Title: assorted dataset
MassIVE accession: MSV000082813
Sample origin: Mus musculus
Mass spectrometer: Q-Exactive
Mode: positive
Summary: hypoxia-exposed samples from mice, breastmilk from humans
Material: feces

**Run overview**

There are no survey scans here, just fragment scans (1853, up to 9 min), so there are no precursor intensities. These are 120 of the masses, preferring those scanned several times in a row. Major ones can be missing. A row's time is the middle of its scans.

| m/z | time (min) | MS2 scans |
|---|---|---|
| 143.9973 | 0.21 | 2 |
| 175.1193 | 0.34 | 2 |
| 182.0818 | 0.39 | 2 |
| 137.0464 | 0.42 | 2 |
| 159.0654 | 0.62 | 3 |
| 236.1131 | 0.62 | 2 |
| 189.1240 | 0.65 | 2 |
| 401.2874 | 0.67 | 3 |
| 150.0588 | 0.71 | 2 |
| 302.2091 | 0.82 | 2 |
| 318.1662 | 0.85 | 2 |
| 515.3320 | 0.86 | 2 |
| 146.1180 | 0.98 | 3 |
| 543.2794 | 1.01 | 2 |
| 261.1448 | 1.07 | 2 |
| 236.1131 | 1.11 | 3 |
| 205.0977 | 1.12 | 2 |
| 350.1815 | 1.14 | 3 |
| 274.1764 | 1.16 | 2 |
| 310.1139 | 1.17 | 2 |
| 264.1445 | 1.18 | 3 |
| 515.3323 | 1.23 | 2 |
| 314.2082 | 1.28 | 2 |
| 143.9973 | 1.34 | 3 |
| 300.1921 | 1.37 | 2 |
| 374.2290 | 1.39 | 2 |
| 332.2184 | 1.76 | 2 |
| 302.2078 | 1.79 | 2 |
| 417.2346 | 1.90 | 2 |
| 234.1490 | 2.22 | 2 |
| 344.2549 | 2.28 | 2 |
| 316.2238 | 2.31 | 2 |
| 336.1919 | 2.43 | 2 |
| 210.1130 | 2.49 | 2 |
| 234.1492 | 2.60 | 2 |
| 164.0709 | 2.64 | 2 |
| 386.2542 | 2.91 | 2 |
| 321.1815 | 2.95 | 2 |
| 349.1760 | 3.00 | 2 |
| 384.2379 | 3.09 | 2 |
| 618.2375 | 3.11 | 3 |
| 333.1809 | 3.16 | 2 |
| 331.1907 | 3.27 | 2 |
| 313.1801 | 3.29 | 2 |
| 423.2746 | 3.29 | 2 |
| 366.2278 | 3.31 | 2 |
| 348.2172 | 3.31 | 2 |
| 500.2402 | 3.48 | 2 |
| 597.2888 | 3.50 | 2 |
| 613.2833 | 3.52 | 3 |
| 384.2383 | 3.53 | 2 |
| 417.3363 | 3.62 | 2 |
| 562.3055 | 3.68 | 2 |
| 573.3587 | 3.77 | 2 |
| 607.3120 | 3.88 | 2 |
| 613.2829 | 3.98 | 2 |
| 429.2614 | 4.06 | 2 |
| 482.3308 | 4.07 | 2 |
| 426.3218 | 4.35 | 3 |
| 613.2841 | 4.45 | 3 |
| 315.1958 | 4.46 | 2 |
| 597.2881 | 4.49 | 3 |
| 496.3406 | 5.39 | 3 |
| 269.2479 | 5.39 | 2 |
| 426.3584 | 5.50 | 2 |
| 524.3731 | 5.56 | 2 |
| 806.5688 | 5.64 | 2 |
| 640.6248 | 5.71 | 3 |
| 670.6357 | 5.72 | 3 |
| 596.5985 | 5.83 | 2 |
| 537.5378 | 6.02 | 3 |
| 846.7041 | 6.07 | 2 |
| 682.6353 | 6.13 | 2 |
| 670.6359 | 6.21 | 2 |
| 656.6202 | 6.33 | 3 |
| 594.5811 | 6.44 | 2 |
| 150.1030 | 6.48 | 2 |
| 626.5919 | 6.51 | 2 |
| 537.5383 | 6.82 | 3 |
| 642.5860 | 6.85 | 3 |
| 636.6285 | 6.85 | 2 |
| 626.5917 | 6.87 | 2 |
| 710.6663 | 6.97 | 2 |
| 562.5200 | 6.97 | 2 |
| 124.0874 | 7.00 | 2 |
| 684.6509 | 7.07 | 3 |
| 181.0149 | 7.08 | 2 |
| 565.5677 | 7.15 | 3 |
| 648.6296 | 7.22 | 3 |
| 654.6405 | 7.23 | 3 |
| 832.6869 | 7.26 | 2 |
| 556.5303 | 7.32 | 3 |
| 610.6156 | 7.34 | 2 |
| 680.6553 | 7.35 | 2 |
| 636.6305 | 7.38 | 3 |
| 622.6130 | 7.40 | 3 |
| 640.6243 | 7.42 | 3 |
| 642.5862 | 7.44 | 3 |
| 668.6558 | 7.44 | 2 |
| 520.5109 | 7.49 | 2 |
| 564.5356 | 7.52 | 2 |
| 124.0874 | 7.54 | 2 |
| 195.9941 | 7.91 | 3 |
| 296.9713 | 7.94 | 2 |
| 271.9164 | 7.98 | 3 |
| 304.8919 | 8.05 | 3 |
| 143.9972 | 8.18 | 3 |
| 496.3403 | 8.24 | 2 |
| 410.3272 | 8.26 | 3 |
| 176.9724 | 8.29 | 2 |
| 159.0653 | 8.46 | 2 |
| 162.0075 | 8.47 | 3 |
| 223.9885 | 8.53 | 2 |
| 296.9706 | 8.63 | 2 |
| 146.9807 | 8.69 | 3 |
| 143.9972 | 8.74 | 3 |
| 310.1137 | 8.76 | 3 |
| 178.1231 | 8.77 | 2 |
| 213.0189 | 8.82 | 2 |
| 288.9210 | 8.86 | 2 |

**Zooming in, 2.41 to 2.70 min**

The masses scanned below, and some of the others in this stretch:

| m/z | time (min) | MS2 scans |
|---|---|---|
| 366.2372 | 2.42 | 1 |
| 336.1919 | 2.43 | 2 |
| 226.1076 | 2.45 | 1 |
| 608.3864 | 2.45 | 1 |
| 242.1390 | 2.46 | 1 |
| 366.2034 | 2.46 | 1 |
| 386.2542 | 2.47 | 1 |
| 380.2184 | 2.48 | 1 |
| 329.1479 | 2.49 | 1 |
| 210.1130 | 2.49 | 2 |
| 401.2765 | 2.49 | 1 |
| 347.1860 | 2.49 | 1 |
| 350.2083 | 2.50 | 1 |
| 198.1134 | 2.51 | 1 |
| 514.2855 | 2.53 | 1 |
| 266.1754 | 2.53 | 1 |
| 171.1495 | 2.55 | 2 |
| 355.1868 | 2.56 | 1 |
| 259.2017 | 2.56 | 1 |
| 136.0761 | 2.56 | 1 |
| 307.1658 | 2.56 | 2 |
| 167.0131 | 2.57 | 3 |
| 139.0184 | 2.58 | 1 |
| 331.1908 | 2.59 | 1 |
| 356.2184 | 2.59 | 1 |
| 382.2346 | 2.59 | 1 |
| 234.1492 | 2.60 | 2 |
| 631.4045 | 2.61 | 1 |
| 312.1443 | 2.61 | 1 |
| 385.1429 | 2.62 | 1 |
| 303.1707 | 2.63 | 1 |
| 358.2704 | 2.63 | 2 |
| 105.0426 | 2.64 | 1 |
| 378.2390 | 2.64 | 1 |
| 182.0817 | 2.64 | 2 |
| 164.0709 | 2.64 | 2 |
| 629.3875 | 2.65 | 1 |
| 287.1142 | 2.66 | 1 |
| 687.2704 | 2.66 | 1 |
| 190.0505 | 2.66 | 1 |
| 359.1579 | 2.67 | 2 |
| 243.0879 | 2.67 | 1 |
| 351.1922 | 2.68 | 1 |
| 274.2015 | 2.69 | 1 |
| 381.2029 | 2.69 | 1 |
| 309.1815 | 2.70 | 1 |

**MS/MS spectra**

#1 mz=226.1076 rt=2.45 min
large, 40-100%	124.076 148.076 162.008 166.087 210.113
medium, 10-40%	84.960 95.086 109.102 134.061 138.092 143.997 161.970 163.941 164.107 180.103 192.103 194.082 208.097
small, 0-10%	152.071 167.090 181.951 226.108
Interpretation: C11H16NO4+; most likely C11H15NO4 as [M+H]+. No structure assigned.
Peaks:
  95.086 C7H11+
  109.102 C8H13+
  124.076 C7H10NO+
  134.061 C8H8NO+
  138.092 C8H12NO+
  148.076 C9H10NO+
  152.071 C8H10NO2+
  164.107 C10H14NO+
  166.087 C9H12NO2+
  180.103 C10H14NO2+
  194.082 C10H12NO3+
  208.097 C11H14NO3+
  226.108 precursor

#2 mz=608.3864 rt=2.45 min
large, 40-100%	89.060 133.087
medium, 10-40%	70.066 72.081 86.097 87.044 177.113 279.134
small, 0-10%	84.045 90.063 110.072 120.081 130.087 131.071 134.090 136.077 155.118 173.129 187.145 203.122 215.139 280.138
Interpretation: Ion formula probably C26H58NO14+.
Peaks:
  87.044 C4H7O2+
  89.060 C4H9O2+
  133.087 C6H13O3+
  177.113 C8H17O4+

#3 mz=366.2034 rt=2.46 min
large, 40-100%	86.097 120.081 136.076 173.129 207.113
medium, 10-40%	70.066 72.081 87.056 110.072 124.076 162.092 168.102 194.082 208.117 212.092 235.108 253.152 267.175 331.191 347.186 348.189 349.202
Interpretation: C18H28N3O5+; most likely C18H27N3O5 as [M+H]+. No structure assigned.
Peaks:
  70.066 C4H8N+
  72.081 C4H10N+
  86.097 C5H12N+
  87.056 C3H7N2O+
  110.072 C5H8N3+
  120.081 C8H10N+
  124.076 C7H10NO+
  136.076 C8H10NO+
  162.092 C10H12NO+
  168.102 C9H14NO2+
  173.129 C8H17N2O2+
  194.082 C10H12NO3+
  207.113 C11H15N2O2+
  212.092 C10H14NO4+
  235.108 C12H15N2O3+
  347.186 C18H25N3O4+•
Possible structures for C18H27N3O5 [M+H]+ (probability):
  Tyr-Ala-Leu, CC(C)CC(NC(=O)C(C)NC(=O)C(N)Cc1ccc(O)cc1)C(=O)O: 0.20
  Ser-Phe-Leu, CC(C)CC(NC(=O)C(Cc1ccccc1)NC(=O)C(N)CO)C(=O)O: 0.09
  Ala-Tyr-Ile, CCC(C)C(NC(=O)C(Cc1ccc(O)cc1)NC(=O)C(C)N)C(=O)O: 0.07
  Leu-Ser-Phe, CC(C)CC(N)C(=O)NC(CO)C(=O)NC(Cc1ccccc1)C(=O)O: 0.06
  Ser-Phe-Ile, CCC(C)C(NC(=O)C(Cc1ccccc1)NC(=O)C(N)CO)C(=O)O: 0.04
  other: 0.54

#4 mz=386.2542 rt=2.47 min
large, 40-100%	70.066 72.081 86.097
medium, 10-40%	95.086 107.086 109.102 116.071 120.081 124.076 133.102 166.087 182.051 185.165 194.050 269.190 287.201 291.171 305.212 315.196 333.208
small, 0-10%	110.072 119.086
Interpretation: Candidate ion formulas, none certain: C20H36NO6+, score 0.76. Assuming C20H36NO6+: assigned product ions: 333.208 C20H29O4+, 315.196 C20H27O3+, 305.212 C19H29O3+, 287.201 C19H27O2+, 269.190 C19H25O+, 166.087 C9H12NO2+, 133.102 C10H13+, 119.086 C9H11+, 109.102 C8H13+, 107.086 C8H11+, 95.086 C7H11+. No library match.

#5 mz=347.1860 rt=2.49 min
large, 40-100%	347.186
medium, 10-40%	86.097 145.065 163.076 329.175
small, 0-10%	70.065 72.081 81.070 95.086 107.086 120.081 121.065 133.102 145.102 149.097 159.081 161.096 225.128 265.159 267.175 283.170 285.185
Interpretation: Precursor loses H2O to 329.175, CH2O2 + H2O to 283.170. Low-mass fragments fit 149.097 C10H13O+, 145.102 C11H13+, 133.102 C10H13+, 121.065 C8H9O+, 120.081 C8H10N+, 107.086 C8H11+, 95.086 C7H11+, 86.097 C5H12N+, 81.070 C6H9+, 72.081 C4H10N+, 70.065 C4H8N+. Commonly read as 120.081 (phenylalanine immonium), 86.097 (leucine or isoleucine immonium), 70.065 (proline immonium), though other structures fit. Formula: undetermined. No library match.

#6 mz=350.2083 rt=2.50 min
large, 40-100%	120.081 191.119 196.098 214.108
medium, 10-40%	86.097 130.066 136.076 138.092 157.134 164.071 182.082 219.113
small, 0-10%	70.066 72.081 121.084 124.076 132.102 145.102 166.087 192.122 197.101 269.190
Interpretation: C18H28N3O4+; most likely C18H27N3O4 as [M+H]+. No structure assigned. This scan alone may not settle the call.
Peaks:
  70.066 C4H8N+
  72.081 C4H10N+
  86.097 C5H12N+
  120.081 C8H10N+
  124.076 C7H10NO+
  130.066 C9H8N+
  132.102 C6H14NO2+
  136.076 C8H10NO+
  138.092 C8H12NO+
  145.102 C11H13+
  157.134 C8H17N2O+
  164.071 C9H10NO2+
  166.087 C9H12NO2+
  182.082 C9H12NO3+
  191.119 C11H15N2O+
  196.098 C10H14NO3+
  214.108 C10H16NO4+
  219.113 C12H15N2O2+
Possible structures for C18H27N3O4 [M+H]+ (probability):
  Ala-Ile-Phe, CCC(C)C(NC(=O)C(C)N)C(=O)NC(Cc1ccccc1)C(=O)O: 0.07
  Leu-Ala-Phe, CC(C)CC(N)C(=O)NC(C)C(=O)NC(Cc1ccccc1)C(=O)O: 0.04
  other: 0.89

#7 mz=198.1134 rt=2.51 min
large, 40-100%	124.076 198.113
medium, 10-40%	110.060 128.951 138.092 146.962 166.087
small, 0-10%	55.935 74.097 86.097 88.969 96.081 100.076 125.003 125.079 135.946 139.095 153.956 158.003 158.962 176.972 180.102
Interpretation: C10H16NO3+; most likely C10H15NO3 as [M+H]+. No structure assigned.
Peaks:
  74.097 C4H12N+
  110.060 C6H8NO+
  124.076 C7H10NO+
  138.092 C8H12NO+
  166.087 C9H12NO2+
  198.113 precursor
Possible structures for C10H15NO3 [M+H]+ (probability):
  2-Carbomethoxytropinone, COC(=O)C1C(=O)CC2CCC1N2C: 0.08
  (4-ethyl-1-methyl-5-oxo-2H-pyrrol-2-yl) propanoate, CCC(=O)OC1C=C(CC)C(=O)N1C: 0.03
  other: 0.89

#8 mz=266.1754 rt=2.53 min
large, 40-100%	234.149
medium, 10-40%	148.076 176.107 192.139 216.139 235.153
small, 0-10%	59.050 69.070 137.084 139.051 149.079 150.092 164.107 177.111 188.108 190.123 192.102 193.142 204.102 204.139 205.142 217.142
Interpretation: C15H24NO3+; most likely C15H23NO3 as [M+H]+. No structure assigned.
Peaks:
  148.076 C9H10NO+
  176.107 C11H14NO+
  192.139 C12H18NO+
  216.139 C14H18NO+
  234.149 C14H20NO2+

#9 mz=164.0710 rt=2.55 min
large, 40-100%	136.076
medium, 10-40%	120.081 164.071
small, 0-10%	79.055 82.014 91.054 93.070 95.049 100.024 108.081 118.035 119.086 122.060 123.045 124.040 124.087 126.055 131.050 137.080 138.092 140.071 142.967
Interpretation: [M+H-H2O]+ of C9H11NO3; best candidate, uncertain: Tyrosine, NC(Cc1ccc(O)cc1)C(=O)O.
Peaks:
  120.081 C8H10N+
  136.076 C8H10NO+
  164.071 precursor
Possible structures for C9H11NO3 [M+H-H2O]+ (probability):
  Tyrosine, NC(Cc1ccc(O)cc1)C(=O)O: 0.66
  other: 0.34

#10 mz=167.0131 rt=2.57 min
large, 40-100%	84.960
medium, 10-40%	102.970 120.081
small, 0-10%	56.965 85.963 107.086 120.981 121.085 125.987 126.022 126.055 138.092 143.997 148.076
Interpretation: Reads as calcium adduct ion (CaC5H7N2O2+).

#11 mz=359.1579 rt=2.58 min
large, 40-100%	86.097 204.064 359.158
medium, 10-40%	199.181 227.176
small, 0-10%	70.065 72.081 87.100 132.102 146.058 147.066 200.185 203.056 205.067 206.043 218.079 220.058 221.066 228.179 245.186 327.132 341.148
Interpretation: C17H24N2NaO5+; most likely C17H24N2O5 as [M+Na]+. No structure assigned.
Peaks:
  86.097 C5H12N+
  146.058 C7H9NNaO+
  204.064 C9H11NNaO3+
  206.043 C8H9NNaO4+
  327.132 C16H20N2NaO4+
  341.148 C17H22N2NaO4+
  359.158 precursor

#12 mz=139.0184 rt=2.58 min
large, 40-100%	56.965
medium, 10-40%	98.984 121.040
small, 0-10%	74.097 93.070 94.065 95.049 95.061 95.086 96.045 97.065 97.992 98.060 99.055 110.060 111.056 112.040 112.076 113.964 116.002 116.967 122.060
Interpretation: Reads as inorganic or metal-containing ion. This scan alone may not settle the call.

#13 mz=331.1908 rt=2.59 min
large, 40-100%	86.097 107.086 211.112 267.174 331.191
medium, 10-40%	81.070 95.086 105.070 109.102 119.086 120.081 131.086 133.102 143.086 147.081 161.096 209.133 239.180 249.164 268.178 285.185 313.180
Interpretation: Precursor loses H2O to 313.180, CH2O2 to 285.185, CH2O2 + H2O to 267.174. Low-mass fragments fit 143.086 C11H11+, 133.102 C10H13+, 131.086 C10H11+, 120.081 C8H10N+, 119.086 C9H11+, 109.102 C8H13+, 107.086 C8H11+, 105.070 C8H9+, 95.086 C7H11+, 86.097 C5H12N+, 81.070 C6H9+. Commonly read as 120.081 (phenylalanine immonium), 86.097 (leucine or isoleucine immonium), though other structures fit. Formula: undetermined. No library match.

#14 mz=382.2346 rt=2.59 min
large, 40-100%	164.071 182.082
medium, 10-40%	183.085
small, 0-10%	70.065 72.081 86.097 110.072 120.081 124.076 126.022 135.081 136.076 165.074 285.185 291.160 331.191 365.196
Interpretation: Ion formula probably C19H32N3O5+. This ion alone may not settle the call.
Peaks:
  124.076 C7H10NO+
  164.071 C9H10NO2+
  182.082 C9H12NO3+

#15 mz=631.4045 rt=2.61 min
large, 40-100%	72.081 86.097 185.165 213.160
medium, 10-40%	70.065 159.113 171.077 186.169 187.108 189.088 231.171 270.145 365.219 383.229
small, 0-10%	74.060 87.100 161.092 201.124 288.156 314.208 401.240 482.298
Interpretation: [M+H]+ of C29H54N6O9; a weak lead is CC(C)CC(N)C(=O)NC(C(=O)NC(C(=O)NC(C(=O)NC(CO)C(=O)NC(CC(C)C)C(=O)O)C(C)C)C(C)O)C(C)C or something close to it.
Peaks:
  70.065 C4H8N+
  72.081 C4H10N+
  74.060 C3H8NO+
  86.097 C5H12N+
  159.113 C7H15N2O2+
  161.092 C6H13N2O3+
  171.077 C7H11N2O3+
  185.165 C10H21N2O+
  187.108 C8H15N2O3+
  189.088 C7H13N2O4+
  201.124 C9H17N2O3+
  213.160 C11H21N2O2+
  231.171 C11H23N2O3+
  270.145 C12H20N3O4+
  288.156 C12H22N3O5+
  314.208 C15H28N3O4+
  401.240 C18H33N4O6+
  482.298 C23H40N5O6+

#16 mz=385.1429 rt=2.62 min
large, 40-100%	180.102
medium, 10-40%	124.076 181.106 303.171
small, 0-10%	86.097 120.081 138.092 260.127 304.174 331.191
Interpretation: Candidate ion formulas, none certain: C17H25N2O6S+, score 0.67. Top candidate: [M+H]+ of C17H24N2O6S. Assuming C17H25N2O6S+: assigned ions: 303.171 C17H23N2O3+, 180.102 C10H14NO2+, 124.076 C7H10NO+, 120.081 C8H10N+. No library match.

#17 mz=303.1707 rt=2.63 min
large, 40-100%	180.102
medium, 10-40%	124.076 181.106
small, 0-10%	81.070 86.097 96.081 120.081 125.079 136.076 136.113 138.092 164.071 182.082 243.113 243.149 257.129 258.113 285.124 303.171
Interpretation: Ion formula probably C17H23N2O3+.
Peaks:
  124.076 C7H10NO+
  164.071 C9H10NO2+
  180.102 C10H14NO2+
  303.171 precursor

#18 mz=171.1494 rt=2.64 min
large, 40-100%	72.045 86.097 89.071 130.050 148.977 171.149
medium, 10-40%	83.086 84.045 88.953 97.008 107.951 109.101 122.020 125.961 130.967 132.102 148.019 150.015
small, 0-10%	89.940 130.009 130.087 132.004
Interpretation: Ion formula probably C9H19N2O+. This scan alone may not settle the call.

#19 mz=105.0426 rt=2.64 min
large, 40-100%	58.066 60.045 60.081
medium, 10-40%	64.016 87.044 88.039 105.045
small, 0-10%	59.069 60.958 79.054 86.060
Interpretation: The ion is C4H6N2Na+. This ion alone may not settle the call.

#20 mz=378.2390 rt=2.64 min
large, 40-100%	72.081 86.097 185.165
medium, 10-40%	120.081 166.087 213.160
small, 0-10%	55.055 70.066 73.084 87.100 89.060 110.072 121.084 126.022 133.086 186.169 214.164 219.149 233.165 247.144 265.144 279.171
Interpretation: C20H32N3O4+; most likely C20H31N3O4 as [M+H]+. No structure assigned. Likely class: Polypeptides.
Peaks:
  70.066 C4H8N+
  72.081 C4H10N+
  86.097 C5H12N+
  120.081 C8H10N+
  166.087 C9H12NO2+
  185.165 C10H21N2O+
  213.160 C11H21N2O2+
  219.149 C13H19N2O+
  279.171 C15H23N2O3+
Possible structures for C20H31N3O4 [M+H]+ (probability):
  Val-Leu-Phe, CC(C)CC(NC(=O)C(N)C(C)C)C(=O)NC(Cc1ccccc1)C(=O)O: 0.19
  Val-Ile-Phe, CCC(C)C(NC(=O)C(N)C(C)C)C(=O)NC(Cc1ccccc1)C(=O)O: 0.08
  other: 0.73

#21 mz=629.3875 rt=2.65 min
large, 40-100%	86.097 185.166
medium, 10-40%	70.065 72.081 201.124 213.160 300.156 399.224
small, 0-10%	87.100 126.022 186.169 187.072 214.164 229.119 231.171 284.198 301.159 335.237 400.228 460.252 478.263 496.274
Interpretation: C29H53N6O9+; most likely C29H52N6O9 as [M+H]+. No structure assigned.
Peaks:
  70.065 C4H8N+
  72.081 C4H10N+
  86.097 C5H12N+
  185.166 C10H21N2O+
  201.124 C9H17N2O3+
  213.160 C11H21N2O2+
  229.119 C10H17N2O4+
  231.171 C11H23N2O3+
  300.156 C13H22N3O5+
  335.237 C24H31O+
  399.224 C18H31N4O6+
Possible structures for C29H52N6O9 [M+H]+ (probability):
  CCC(C)C(NC(=O)C(CC(=O)O)NC(=O)C(N)CC(C)C)C(=O)NC(C(=O)NC(C(=O)NC(C)C(=O)O)C(C)C)C(C)C: 0.07
  CCC(C)C(NC(=O)CNC(=O)C(NC(=O)C(N)C(C)C)C(C)CC)C(=O)NC(C(=O)NC(CC(=O)O)C(=O)O)C(C)CC (in silico): 0.05
  other: 0.88

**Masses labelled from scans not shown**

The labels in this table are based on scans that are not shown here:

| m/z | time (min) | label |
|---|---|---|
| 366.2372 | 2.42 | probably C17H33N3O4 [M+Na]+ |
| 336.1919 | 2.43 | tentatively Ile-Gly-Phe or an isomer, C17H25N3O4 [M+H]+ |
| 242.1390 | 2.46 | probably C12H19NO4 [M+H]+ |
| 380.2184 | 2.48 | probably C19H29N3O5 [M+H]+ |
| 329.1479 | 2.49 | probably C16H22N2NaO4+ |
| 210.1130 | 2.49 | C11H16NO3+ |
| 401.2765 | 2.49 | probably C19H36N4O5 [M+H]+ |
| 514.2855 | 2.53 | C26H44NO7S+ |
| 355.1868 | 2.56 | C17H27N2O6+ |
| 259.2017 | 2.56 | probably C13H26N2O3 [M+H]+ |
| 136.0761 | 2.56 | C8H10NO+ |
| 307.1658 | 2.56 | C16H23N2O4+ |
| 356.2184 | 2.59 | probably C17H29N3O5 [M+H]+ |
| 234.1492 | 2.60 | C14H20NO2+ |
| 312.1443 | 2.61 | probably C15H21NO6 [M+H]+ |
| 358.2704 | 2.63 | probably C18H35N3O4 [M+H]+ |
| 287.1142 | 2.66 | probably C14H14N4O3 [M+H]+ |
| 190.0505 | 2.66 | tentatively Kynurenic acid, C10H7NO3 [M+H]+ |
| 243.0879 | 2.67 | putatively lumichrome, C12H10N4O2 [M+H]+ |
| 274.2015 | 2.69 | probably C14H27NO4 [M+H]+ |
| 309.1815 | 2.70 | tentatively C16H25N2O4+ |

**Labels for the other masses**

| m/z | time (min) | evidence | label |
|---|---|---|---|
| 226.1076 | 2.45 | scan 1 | probably C11H15NO4 [M+H]+ |
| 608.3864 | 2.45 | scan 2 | tentatively C26H58NO14+ |
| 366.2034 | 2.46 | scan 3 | probably C18H27N3O5 [M+H]+ |
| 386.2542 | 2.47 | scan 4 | unknown |
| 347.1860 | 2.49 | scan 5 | unknown |
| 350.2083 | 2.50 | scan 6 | probably C18H27N3O4 [M+H]+ |
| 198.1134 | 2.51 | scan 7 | probably C10H15NO3 [M+H]+ |
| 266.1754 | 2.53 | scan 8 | probably C15H23NO3 [M+H]+ |
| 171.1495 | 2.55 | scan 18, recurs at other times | tentatively C9H19N2O+ (perhaps background, or a peak's tail) |
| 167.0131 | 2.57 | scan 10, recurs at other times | probably a calcium adduct ion (perhaps background, or a peak's tail) |
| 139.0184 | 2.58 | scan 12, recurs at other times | probably an inorganic or metal-containing ion (perhaps background, or a peak's tail) |
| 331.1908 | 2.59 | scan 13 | unknown |
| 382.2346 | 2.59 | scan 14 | tentatively C19H32N3O5+ |
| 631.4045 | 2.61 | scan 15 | tentatively CC(C)CC(N)C(=O)NC(C(=O)NC(C(=O)NC(C(=O)NC(CO)C(=O)NC(CC(C)C)C(=O)O)C(C)C)C(C)O)C(C)C or an isomer, C29H54N6O9 [M+H]+ |
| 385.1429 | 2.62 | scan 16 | unknown |
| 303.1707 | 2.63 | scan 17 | tentatively C17H23N2O3+ |
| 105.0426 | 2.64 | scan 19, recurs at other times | probably C4H6N2Na+ (perhaps background, or a peak's tail) |
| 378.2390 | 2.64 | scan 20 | probably C20H31N3O4 [M+H]+ |
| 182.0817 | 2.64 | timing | probably [M+H]+ of the molecule that gives 164.0709 (tentatively Tyrosine) |
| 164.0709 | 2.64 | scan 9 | tentatively Tyrosine, C9H11NO3 [M+H-H2O]+ |
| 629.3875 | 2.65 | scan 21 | probably C29H52N6O9 [M+H]+ |
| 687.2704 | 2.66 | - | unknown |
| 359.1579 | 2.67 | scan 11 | probably C17H24N2O5 [M+Na]+ |
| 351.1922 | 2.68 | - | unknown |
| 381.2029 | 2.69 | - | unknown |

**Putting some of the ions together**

- At 2.64 min, 2 masses probably come from one molecule, tentatively Tyrosine (C9H11NO3): 164.0709 [M+H-H2O]+ and 182.0817 [M+H]+.